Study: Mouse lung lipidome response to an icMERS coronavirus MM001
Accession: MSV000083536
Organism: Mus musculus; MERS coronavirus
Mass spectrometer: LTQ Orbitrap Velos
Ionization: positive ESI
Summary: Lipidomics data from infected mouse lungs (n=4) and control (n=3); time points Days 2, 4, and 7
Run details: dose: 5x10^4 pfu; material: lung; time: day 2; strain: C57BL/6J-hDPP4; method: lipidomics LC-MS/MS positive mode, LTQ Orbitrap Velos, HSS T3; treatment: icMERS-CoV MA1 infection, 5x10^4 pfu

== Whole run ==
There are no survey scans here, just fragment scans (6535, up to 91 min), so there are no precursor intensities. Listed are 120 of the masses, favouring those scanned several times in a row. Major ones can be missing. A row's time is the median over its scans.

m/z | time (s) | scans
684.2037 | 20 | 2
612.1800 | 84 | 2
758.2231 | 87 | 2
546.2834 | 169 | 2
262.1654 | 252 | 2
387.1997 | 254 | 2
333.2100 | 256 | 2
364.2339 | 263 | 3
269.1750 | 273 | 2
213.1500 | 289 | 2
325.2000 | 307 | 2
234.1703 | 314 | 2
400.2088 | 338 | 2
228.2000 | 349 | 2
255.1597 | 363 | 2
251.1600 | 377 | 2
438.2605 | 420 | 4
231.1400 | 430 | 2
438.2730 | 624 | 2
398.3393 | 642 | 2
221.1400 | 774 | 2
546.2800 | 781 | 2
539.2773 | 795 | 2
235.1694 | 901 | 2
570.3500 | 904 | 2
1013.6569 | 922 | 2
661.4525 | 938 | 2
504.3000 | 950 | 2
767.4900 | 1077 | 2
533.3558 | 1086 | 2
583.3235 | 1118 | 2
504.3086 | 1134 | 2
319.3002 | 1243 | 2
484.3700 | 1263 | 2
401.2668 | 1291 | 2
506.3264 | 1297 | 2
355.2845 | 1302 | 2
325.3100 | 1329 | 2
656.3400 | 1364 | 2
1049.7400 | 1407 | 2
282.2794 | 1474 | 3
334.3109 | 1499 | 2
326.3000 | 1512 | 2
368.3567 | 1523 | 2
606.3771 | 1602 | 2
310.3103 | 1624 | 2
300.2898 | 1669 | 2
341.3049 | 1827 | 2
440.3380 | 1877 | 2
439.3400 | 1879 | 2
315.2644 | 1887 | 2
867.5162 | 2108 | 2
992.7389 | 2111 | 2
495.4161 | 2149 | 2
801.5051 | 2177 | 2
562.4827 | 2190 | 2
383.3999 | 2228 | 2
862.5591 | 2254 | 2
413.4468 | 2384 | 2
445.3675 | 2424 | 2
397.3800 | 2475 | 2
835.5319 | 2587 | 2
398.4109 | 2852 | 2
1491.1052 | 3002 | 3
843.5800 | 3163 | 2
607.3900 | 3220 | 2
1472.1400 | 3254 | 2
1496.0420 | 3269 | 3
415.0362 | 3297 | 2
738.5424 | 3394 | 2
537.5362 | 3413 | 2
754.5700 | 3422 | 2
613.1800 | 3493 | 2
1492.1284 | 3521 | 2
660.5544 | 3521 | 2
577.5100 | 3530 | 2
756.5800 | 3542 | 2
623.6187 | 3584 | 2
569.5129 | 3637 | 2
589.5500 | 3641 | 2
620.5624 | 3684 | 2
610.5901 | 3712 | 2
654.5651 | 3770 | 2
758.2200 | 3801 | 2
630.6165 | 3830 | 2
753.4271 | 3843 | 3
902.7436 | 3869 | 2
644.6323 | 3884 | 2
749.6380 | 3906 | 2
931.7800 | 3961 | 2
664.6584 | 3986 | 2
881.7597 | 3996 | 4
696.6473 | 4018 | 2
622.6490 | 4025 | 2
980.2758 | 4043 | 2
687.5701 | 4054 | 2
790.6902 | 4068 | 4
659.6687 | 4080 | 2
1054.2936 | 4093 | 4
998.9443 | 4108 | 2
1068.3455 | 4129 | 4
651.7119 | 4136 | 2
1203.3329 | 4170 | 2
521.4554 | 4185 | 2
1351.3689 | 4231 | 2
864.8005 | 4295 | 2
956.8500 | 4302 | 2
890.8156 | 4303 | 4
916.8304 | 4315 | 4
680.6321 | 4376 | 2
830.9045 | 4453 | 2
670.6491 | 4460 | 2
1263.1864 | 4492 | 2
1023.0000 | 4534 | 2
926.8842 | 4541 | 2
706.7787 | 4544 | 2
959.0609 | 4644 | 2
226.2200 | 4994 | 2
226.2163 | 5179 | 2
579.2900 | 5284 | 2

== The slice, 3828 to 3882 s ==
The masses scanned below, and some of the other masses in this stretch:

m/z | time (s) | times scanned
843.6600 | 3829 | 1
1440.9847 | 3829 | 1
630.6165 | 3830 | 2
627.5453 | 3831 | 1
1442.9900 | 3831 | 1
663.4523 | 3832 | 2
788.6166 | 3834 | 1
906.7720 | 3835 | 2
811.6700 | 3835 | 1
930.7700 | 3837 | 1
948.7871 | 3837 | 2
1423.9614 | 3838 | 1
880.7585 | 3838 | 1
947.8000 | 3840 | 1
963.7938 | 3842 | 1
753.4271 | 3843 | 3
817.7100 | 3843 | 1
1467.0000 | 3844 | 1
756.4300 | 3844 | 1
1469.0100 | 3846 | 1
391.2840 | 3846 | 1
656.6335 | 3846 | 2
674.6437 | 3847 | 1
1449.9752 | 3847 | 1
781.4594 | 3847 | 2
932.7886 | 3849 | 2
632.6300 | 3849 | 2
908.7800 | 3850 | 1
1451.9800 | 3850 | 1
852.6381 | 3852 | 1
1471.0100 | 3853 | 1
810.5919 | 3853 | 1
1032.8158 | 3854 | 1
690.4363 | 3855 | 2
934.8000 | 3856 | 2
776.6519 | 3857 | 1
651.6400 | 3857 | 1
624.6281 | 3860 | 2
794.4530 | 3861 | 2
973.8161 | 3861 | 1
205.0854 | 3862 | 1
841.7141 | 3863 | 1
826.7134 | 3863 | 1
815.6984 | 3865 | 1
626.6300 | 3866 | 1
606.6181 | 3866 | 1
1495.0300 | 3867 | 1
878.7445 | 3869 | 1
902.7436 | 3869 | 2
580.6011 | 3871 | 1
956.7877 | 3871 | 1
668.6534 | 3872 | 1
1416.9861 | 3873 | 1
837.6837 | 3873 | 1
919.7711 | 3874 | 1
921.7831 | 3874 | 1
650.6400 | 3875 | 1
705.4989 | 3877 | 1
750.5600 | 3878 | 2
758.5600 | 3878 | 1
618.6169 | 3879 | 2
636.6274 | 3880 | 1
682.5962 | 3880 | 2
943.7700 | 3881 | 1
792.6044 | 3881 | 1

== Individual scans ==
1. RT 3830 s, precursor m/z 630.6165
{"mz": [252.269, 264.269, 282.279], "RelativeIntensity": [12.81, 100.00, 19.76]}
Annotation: C42H80NO2+; most likely C42H81NO3 as [M+H-H2O]+. No structure assigned. Likely class: Sphingolipids.
Fragment ions: m/z 282.279 C18H36NO+; m/z 264.269 C18H34N+; m/z 252.269 C17H34N+

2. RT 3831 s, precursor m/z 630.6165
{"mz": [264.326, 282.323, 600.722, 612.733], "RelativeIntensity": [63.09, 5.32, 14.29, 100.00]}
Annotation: Composition C42H80NO2+; not identified further. This scan alone may not settle the call. Some main peaks are unassigned, so the spectrum may be mixed.

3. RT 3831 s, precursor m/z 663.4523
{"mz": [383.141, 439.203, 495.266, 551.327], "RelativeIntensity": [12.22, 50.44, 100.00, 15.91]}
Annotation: Likely Tris(2,4-di-tert-butylphenyl)phosphate, CC(C)(C)c1ccc(OP(=O)(Oc2ccc(C(C)(C)C)cc2C(C)(C)C)Oc2ccc(C(C)(C)C)cc2C(C)(C)C)c(C(C)(C)C)c1 or a close isomer (C42H63O4P, [M+H]+). Likely class: Organic phosphoric acids and derivatives.
Candidates for C42H63O4P [M+H]+, with the chance of each: Tris(2,4-di-tert-butylphenyl)phosphate, CC(C)(C)c1ccc(OP(=O)(Oc2ccc(C(C)(C)C)cc2C(C)(C)C)Oc2ccc(C(C)(C)C)cc2C(C)(C)C)c(C(C)(C)C)c1 (43%); tris(3,5-ditert-butylphenyl) phosphate, CC(C)(C)c1cc(OP(=O)(Oc2cc(C(C)(C)C)cc(C(C)(C)C)c2)Oc2cc(C(C)(C)C)cc(C(C)(C)C)c2)cc(C(C)(C)C)c1 (3%); other (54%)
Fragment ions: m/z 551.327 C34H48O4P+ (C8H16 lost); m/z 495.266 C30H40O4P+ (C12H24 lost); m/z 439.203 C26H32O4P+; m/z 383.141 C22H24O4P+

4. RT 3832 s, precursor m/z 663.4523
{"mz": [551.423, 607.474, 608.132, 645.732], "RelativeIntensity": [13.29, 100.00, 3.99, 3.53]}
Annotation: Composition C42H64O4P+; not identified further. This scan alone may not settle the call.

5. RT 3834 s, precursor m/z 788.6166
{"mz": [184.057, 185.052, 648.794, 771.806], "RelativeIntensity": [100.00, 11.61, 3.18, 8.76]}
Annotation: Tentative composition C44H87NO8P+.

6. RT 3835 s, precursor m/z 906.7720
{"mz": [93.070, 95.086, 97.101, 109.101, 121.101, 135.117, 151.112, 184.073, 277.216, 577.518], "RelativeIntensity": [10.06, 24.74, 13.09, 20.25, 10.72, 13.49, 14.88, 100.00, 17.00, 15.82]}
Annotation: Fragments with one fitting formula: 135.117 C10H15+, 121.101 C9H13+, 109.101 C8H13+, 97.101 C7H13+, 95.086 C7H11+, 93.070 C7H9+. Formula: undetermined. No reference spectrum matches.

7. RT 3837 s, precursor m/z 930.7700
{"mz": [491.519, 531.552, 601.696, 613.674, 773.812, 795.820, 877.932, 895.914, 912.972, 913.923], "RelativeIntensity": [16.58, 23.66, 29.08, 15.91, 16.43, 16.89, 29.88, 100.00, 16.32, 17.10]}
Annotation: Tentative composition C57H104NO8+. This ion alone may not settle the call. Some main peaks are unassigned, so the spectrum may be mixed.

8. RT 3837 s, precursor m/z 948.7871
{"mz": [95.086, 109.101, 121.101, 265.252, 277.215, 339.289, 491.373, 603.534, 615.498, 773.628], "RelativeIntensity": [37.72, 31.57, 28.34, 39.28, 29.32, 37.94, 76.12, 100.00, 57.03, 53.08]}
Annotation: Tentative composition C57H106NO9+.
Fragment ions: m/z 773.628 C48H85O7+ (C9H21NO2 lost); m/z 615.498 C39H67O5+; m/z 603.534 C39H71O4+; m/z 491.373 C30H51O5+; m/z 339.289 C21H39O3+; m/z 277.215 C18H29O2+; m/z 265.252 C18H33O+; m/z 121.101 C9H13+; m/z 109.101 C8H13+; m/z 95.086 C7H11+

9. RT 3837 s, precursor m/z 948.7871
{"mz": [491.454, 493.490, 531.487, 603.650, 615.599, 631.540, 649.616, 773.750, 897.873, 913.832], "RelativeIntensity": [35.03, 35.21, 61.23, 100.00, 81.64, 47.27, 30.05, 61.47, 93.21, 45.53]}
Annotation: Composition C57H106NO9+; not identified further. This scan alone may not settle the call.

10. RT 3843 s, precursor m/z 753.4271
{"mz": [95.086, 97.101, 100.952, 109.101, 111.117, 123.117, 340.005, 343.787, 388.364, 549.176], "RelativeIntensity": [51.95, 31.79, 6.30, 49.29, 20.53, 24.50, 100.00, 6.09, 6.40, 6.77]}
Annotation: Fragments with one fitting formula: 123.117 C9H15+, 111.117 C8H15+, 109.101 C8H13+, 97.101 C7H13+, 95.086 C7H11+. Formula: undetermined. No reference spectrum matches.

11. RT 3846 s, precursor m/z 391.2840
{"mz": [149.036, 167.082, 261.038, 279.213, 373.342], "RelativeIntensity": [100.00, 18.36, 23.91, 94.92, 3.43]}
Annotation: C24H39O4+; most likely C24H38O4 as [M+H]+. No structure assigned. Some main peaks are unassigned, so the spectrum may be mixed.

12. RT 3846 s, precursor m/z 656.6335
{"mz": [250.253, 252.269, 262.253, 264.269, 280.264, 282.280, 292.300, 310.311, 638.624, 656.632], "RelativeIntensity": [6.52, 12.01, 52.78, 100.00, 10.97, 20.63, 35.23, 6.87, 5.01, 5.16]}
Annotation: Level 3: Cer 44:3;O2 | C44H83NO3 | [M+H-H2O]+.
Fragment ions: m/z 656.632 C44H82NO2+ (precursor); m/z 638.624 C44H80NO+ (H2O lost); m/z 310.311 C20H40NO+; m/z 292.300 C20H38N+; m/z 282.280 C18H36NO+; m/z 280.264 C18H34NO+; m/z 264.269 C18H34N+; m/z 262.253 C18H32N+; m/z 252.269 C17H34N+; m/z 250.253 C17H32N+

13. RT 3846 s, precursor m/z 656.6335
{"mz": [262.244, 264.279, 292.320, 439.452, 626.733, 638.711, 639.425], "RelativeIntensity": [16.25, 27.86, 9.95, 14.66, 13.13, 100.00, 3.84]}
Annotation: Tentative composition C44H82NO2+. This scan alone may not settle the call. Some main peaks are unassigned, so the spectrum may be mixed.

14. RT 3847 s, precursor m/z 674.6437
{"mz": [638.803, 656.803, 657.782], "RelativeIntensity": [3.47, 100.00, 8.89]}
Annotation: Tentative composition C44H84NO3+. This ion alone may not settle the call. Some main peaks are unassigned, so the spectrum may be mixed.

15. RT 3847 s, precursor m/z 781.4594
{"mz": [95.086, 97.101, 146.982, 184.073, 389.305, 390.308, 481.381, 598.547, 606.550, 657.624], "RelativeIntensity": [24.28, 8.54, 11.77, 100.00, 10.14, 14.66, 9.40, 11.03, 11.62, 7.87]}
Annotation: Fragments with one fitting formula: 97.101 C7H13+, 95.086 C7H11+. Formula: undetermined. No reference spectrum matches.

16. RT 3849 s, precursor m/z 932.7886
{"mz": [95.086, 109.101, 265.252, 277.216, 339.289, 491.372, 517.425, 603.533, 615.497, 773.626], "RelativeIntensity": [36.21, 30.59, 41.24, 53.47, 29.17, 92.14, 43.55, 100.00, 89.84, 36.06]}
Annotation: Tentative composition C57H106NO8+.
Fragment ions: m/z 773.626 C48H85O7+ (C9H21NO lost); m/z 615.497 C39H67O5+; m/z 603.533 C39H71O4+; m/z 517.425 C33H57O4+; m/z 491.372 C30H51O5+; m/z 339.289 C21H39O3+; m/z 277.216 C18H29O2+; m/z 265.252 C18H33O+; m/z 109.101 C8H13+; m/z 95.086 C7H11+

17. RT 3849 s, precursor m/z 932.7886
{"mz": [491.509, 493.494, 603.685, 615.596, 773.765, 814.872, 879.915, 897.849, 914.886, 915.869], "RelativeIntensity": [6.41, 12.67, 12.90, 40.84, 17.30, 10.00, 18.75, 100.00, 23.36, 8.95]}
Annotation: Tentative composition C57H106NO8+. This scan alone may not settle the call. Some main peaks are unassigned, so the spectrum may be mixed.

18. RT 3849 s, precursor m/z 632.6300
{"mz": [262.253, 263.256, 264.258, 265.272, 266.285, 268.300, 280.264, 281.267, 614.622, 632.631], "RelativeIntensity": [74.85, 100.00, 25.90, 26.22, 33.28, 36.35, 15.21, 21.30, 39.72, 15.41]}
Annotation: Tentative composition C42H82NO2+. This scan alone may not settle the call.
Candidates for C42H81NO2 [M+H]+, with the chance of each: N-[(E,2S,3R)-3-hydroxyoctadec-4-en-2-yl]tetracos-15-enamide, CCCCCCCCC=CCCCCCCCCCCCCCC(=O)NC(C)C(O)C=CCCCCCCCCCCCCC (16%); other (84%)
Fragment ions: m/z 632.631 C42H82NO2+ (precursor); m/z 614.622 C42H80NO+ (H2O lost); m/z 280.264 C18H34NO+; m/z 268.300 C18H38N+; m/z 266.285 C18H36N+; m/z 262.253 C18H32N+

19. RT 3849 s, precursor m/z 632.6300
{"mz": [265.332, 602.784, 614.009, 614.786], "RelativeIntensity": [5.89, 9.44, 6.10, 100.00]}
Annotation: Tentative composition C42H82NO2+. This scan alone may not settle the call. Some main peaks are unassigned, so the spectrum may be mixed.

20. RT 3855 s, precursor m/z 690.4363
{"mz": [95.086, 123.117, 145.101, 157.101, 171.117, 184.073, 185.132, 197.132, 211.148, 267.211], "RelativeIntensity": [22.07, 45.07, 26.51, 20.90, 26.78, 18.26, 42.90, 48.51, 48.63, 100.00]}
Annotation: Fragments with one fitting formula: 157.101 C12H13+, 145.101 C11H13+, 123.117 C9H15+, 95.086 C7H11+. Formula: undetermined. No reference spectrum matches.

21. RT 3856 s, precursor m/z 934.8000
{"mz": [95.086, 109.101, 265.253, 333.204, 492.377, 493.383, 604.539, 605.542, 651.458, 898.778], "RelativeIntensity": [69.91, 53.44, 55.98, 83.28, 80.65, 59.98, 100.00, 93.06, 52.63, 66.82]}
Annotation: Losses from the precursor: 2 H2O to 898.778. Fragments with one fitting formula: 109.101 C8H13+, 95.086 C7H11+. Formula: undetermined. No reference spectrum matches.

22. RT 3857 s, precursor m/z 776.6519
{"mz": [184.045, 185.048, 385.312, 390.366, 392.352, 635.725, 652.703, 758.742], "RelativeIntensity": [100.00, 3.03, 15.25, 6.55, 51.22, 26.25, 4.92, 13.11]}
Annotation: Tentative composition C44H91NO7P+.

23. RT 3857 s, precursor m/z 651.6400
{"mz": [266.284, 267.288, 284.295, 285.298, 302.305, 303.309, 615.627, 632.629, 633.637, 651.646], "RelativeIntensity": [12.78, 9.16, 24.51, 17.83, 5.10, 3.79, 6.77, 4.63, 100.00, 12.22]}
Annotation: Formula candidates: C46H83O+, score 0.15. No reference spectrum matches.

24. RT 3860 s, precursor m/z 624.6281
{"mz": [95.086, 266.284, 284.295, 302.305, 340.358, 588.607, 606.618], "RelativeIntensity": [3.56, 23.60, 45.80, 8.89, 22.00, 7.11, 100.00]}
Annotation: [M+H]+ of Cer 40:0;O2, C40H81NO3; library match, given at the level the spectrum supports.
Fragment ions: m/z 606.618 C40H80NO2+ (H2O lost); m/z 588.607 C40H78NO+ (2 H2O lost); m/z 340.358 C22H46NO+; m/z 302.305 C18H40NO2+; m/z 284.295 C18H38NO+; m/z 266.284 C18H36N+; m/z 95.086 C7H11+

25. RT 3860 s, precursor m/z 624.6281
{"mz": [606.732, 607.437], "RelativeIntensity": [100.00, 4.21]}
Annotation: Composition C40H82NO3+; not identified further. This scan alone may not settle the call. Some main peaks are unassigned, so the spectrum may be mixed.

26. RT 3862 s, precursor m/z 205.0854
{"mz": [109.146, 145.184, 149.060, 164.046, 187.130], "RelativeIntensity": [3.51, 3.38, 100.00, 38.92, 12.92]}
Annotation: Tentative composition C12H13O3+.
Fragment ions: m/z 149.060 C9H9O2+ (C3H4O lost)

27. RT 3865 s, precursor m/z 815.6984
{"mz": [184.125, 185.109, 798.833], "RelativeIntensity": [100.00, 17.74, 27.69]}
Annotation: Probably SM 42:1;O2, C47H96N2O6P, as [M]+.

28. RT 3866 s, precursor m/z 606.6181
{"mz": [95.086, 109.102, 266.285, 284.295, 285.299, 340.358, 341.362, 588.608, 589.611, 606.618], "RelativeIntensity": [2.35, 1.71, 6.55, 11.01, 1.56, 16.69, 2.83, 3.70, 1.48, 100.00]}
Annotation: A weak lead: Cer 40:0;O2, C40H81NO3, [M+H-H2O]+.
Fragment ions: m/z 606.618 C40H80NO2+ (precursor); m/z 588.608 C40H78NO+ (H2O lost); m/z 340.358 C22H46NO+; m/z 284.295 C18H38NO+; m/z 266.285 C18H36N+; m/z 109.102 C8H13+; m/z 95.086 C7H11+

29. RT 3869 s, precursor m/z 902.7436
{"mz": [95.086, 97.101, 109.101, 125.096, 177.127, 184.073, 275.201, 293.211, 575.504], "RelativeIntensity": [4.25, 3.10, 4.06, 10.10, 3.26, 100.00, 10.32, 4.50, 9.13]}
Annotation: Formula: undetermined. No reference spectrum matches. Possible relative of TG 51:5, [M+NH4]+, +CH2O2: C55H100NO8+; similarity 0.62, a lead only.

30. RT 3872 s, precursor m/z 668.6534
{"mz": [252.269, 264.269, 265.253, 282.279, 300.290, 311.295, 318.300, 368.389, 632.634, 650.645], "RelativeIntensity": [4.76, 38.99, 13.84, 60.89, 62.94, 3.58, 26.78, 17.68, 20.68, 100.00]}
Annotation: Probably Cer 42:0;O3, C42H85NO4, as [M+H]+.
Fragment ions: m/z 650.645 C42H84NO3+ (H2O lost); m/z 632.634 C42H82NO2+ (2 H2O lost); m/z 368.389 C24H50NO+; m/z 318.300 C18H40NO3+; m/z 300.290 C18H38NO2+; m/z 282.279 C18H36NO+; m/z 265.253 C18H33O+; m/z 264.269 C18H34N+; m/z 252.269 C17H34N+

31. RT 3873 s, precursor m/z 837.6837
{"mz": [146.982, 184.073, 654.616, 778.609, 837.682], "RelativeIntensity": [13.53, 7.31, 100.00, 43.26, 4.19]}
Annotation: Probably SM 42:1;O2, C47H95N2O6P, as [M+Na]+.
Fragment ions: m/z 837.682 C47H95N2NaO6P+ (precursor); m/z 778.609 C44H86NNaO6P+ (C3H9N lost); m/z 146.982 C2H5NaO4P+

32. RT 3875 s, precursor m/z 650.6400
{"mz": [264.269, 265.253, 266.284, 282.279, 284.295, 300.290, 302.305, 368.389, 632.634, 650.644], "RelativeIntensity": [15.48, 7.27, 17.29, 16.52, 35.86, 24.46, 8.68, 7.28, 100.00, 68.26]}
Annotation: Comes out with scan 30, and the two masses fit one molecule, C42H85NO4, as [M+H]+ there and [M+H-H2O]+ here. That would make the ion C42H84NO3+.
Fragment ions: m/z 650.644 C42H84NO3+ (precursor); m/z 632.634 C42H82NO2+ (H2O lost); m/z 368.389 C24H50NO+; m/z 302.305 C18H40NO2+; m/z 300.290 C18H38NO2+; m/z 284.295 C18H38NO+; m/z 282.279 C18H36NO+; m/z 266.284 C18H36N+; m/z 265.253 C18H33O+; m/z 264.269 C18H34N+

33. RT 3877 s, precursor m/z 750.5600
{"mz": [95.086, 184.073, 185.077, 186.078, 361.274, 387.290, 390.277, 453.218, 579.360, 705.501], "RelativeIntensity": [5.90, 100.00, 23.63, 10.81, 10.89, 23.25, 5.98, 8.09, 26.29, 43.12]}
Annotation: Losses from the precursor: C2H7N to 705.501. Fragments with one fitting formula: 95.086 C7H11+. Formula: undetermined. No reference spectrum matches.

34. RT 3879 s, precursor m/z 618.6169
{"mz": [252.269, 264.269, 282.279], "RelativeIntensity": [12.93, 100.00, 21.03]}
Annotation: [M+H-H2O]+ of Cer 18:1;O2/23:0, C41H81NO3 (rule-based lipid annotation).
Fragment ions: m/z 282.279 C18H36NO+; m/z 264.269 C18H34N+; m/z 252.269 C17H34N+

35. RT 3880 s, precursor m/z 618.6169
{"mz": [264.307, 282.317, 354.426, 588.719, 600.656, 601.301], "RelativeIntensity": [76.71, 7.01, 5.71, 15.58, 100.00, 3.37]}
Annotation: Composition C41H80NO2+; not identified further. This scan alone may not settle the call. Some main peaks are unassigned, so the spectrum may be mixed.

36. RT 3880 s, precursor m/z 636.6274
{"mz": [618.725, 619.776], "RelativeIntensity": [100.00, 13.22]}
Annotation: Tentative composition C41H82NO3+. This scan alone may not settle the call. Some main peaks are unassigned, so the spectrum may be mixed.

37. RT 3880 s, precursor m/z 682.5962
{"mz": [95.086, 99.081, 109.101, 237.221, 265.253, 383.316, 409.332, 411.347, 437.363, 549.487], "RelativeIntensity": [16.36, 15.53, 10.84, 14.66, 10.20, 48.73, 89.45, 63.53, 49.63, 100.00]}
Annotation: Level 3: TG 38:1 | C41H76O6 | [M+NH4]+.
Fragment ions: m/z 549.487 C35H65O4+ (C6H15NO2 lost); m/z 437.363 C27H49O4+; m/z 411.347 C25H47O4+; m/z 409.332 C25H45O4+; m/z 383.316 C23H43O4+; m/z 265.253 C18H33O+; m/z 237.221 C16H29O+; m/z 109.101 C8H13+; m/z 99.081 C6H11O+; m/z 95.086 C7H11+

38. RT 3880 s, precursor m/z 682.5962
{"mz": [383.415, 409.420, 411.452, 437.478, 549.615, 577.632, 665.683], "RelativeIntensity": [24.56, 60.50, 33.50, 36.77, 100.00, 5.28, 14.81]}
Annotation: Composition C41H80NO6+; not identified further. This scan alone may not settle the call. Some main peaks are unassigned, so the spectrum may be mixed.

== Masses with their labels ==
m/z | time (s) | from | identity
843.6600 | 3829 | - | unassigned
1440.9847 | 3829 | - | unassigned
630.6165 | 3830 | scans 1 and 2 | probably C42H81NO3 [M+H-H2O]+
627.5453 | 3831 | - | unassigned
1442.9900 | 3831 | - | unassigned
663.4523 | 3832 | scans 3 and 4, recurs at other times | likely Tris(2,4-di-tert-butylphenyl)phosphate or an isomer, C42H63O4P [M+H]+, usually a lab contaminant (perhaps background, or a peak's tail)
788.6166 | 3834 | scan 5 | tentatively C44H87NO8P+
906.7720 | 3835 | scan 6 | unassigned
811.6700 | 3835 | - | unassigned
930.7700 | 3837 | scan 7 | tentatively C57H104NO8+ (the spectrum may be mixed)
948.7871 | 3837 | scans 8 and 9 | tentatively C57H106NO9+
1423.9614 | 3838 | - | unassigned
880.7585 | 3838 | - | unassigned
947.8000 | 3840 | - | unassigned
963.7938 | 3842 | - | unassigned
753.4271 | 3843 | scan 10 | unassigned
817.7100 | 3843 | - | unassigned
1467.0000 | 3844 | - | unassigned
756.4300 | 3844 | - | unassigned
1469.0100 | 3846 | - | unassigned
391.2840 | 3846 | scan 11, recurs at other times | probably C24H38O4 [M+H]+ (the spectrum may be mixed) (perhaps background, or a peak's tail)
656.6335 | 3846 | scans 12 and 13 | Cer 44:3;O2, C44H83NO3 [M+H-H2O]+
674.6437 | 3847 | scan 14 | tentatively C44H84NO3+ (the spectrum may be mixed)
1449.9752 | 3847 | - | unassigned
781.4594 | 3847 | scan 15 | unassigned
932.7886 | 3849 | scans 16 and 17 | tentatively C57H106NO8+
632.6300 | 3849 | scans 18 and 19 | tentatively C42H82NO2+
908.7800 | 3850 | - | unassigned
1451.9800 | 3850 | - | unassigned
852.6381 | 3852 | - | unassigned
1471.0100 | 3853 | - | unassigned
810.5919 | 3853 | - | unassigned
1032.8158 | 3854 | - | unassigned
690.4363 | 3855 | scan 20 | unassigned
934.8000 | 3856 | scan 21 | unassigned
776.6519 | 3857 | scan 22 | tentatively C44H91NO7P+
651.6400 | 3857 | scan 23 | unassigned
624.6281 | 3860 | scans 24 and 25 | putatively Cer 40:0;O2, C40H81NO3 [M+H]+
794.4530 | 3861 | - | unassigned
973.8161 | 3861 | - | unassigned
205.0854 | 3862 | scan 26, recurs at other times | tentatively C12H13O3+ (perhaps background, or a peak's tail)
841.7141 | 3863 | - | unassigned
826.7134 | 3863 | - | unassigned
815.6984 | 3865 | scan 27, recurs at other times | likely SM 42:1;O2, C47H96N2O6P [M]+ (perhaps background, or a peak's tail)
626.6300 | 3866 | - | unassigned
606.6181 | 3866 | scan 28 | tentatively Cer 40:0;O2, C40H81NO3 [M+H-H2O]+
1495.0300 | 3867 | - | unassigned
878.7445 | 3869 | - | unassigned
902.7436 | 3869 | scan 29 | unassigned
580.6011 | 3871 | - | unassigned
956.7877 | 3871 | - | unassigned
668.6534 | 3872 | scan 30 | likely Cer 42:0;O3, C42H85NO4 [M+H]+
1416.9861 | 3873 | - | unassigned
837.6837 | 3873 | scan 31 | likely SM 42:1;O2, C47H95N2O6P [M+Na]+
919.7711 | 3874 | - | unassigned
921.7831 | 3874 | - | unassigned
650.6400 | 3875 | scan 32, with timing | probably [M+H-H2O]+ of the molecule that gives 668.6534 (likely Cer 42:0;O3)
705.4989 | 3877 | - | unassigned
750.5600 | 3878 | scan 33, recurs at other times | unassigned (perhaps background, or a peak's tail)
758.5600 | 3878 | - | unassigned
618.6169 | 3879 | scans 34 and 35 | Cer 18:1;O2/23:0, C41H81NO3 [M+H-H2O]+
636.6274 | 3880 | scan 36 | tentatively C41H82NO3+ (the spectrum may be mixed)
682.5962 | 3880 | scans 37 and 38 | TG 38:1, C41H76O6 [M+NH4]+
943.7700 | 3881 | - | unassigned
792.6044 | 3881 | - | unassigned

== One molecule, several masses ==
- At 3872 s, 2 masses probably come from one molecule, likely Cer 42:0;O3 (C42H85NO4): 668.6534 [M+H]+ and 650.6400 [M+H-H2O]+.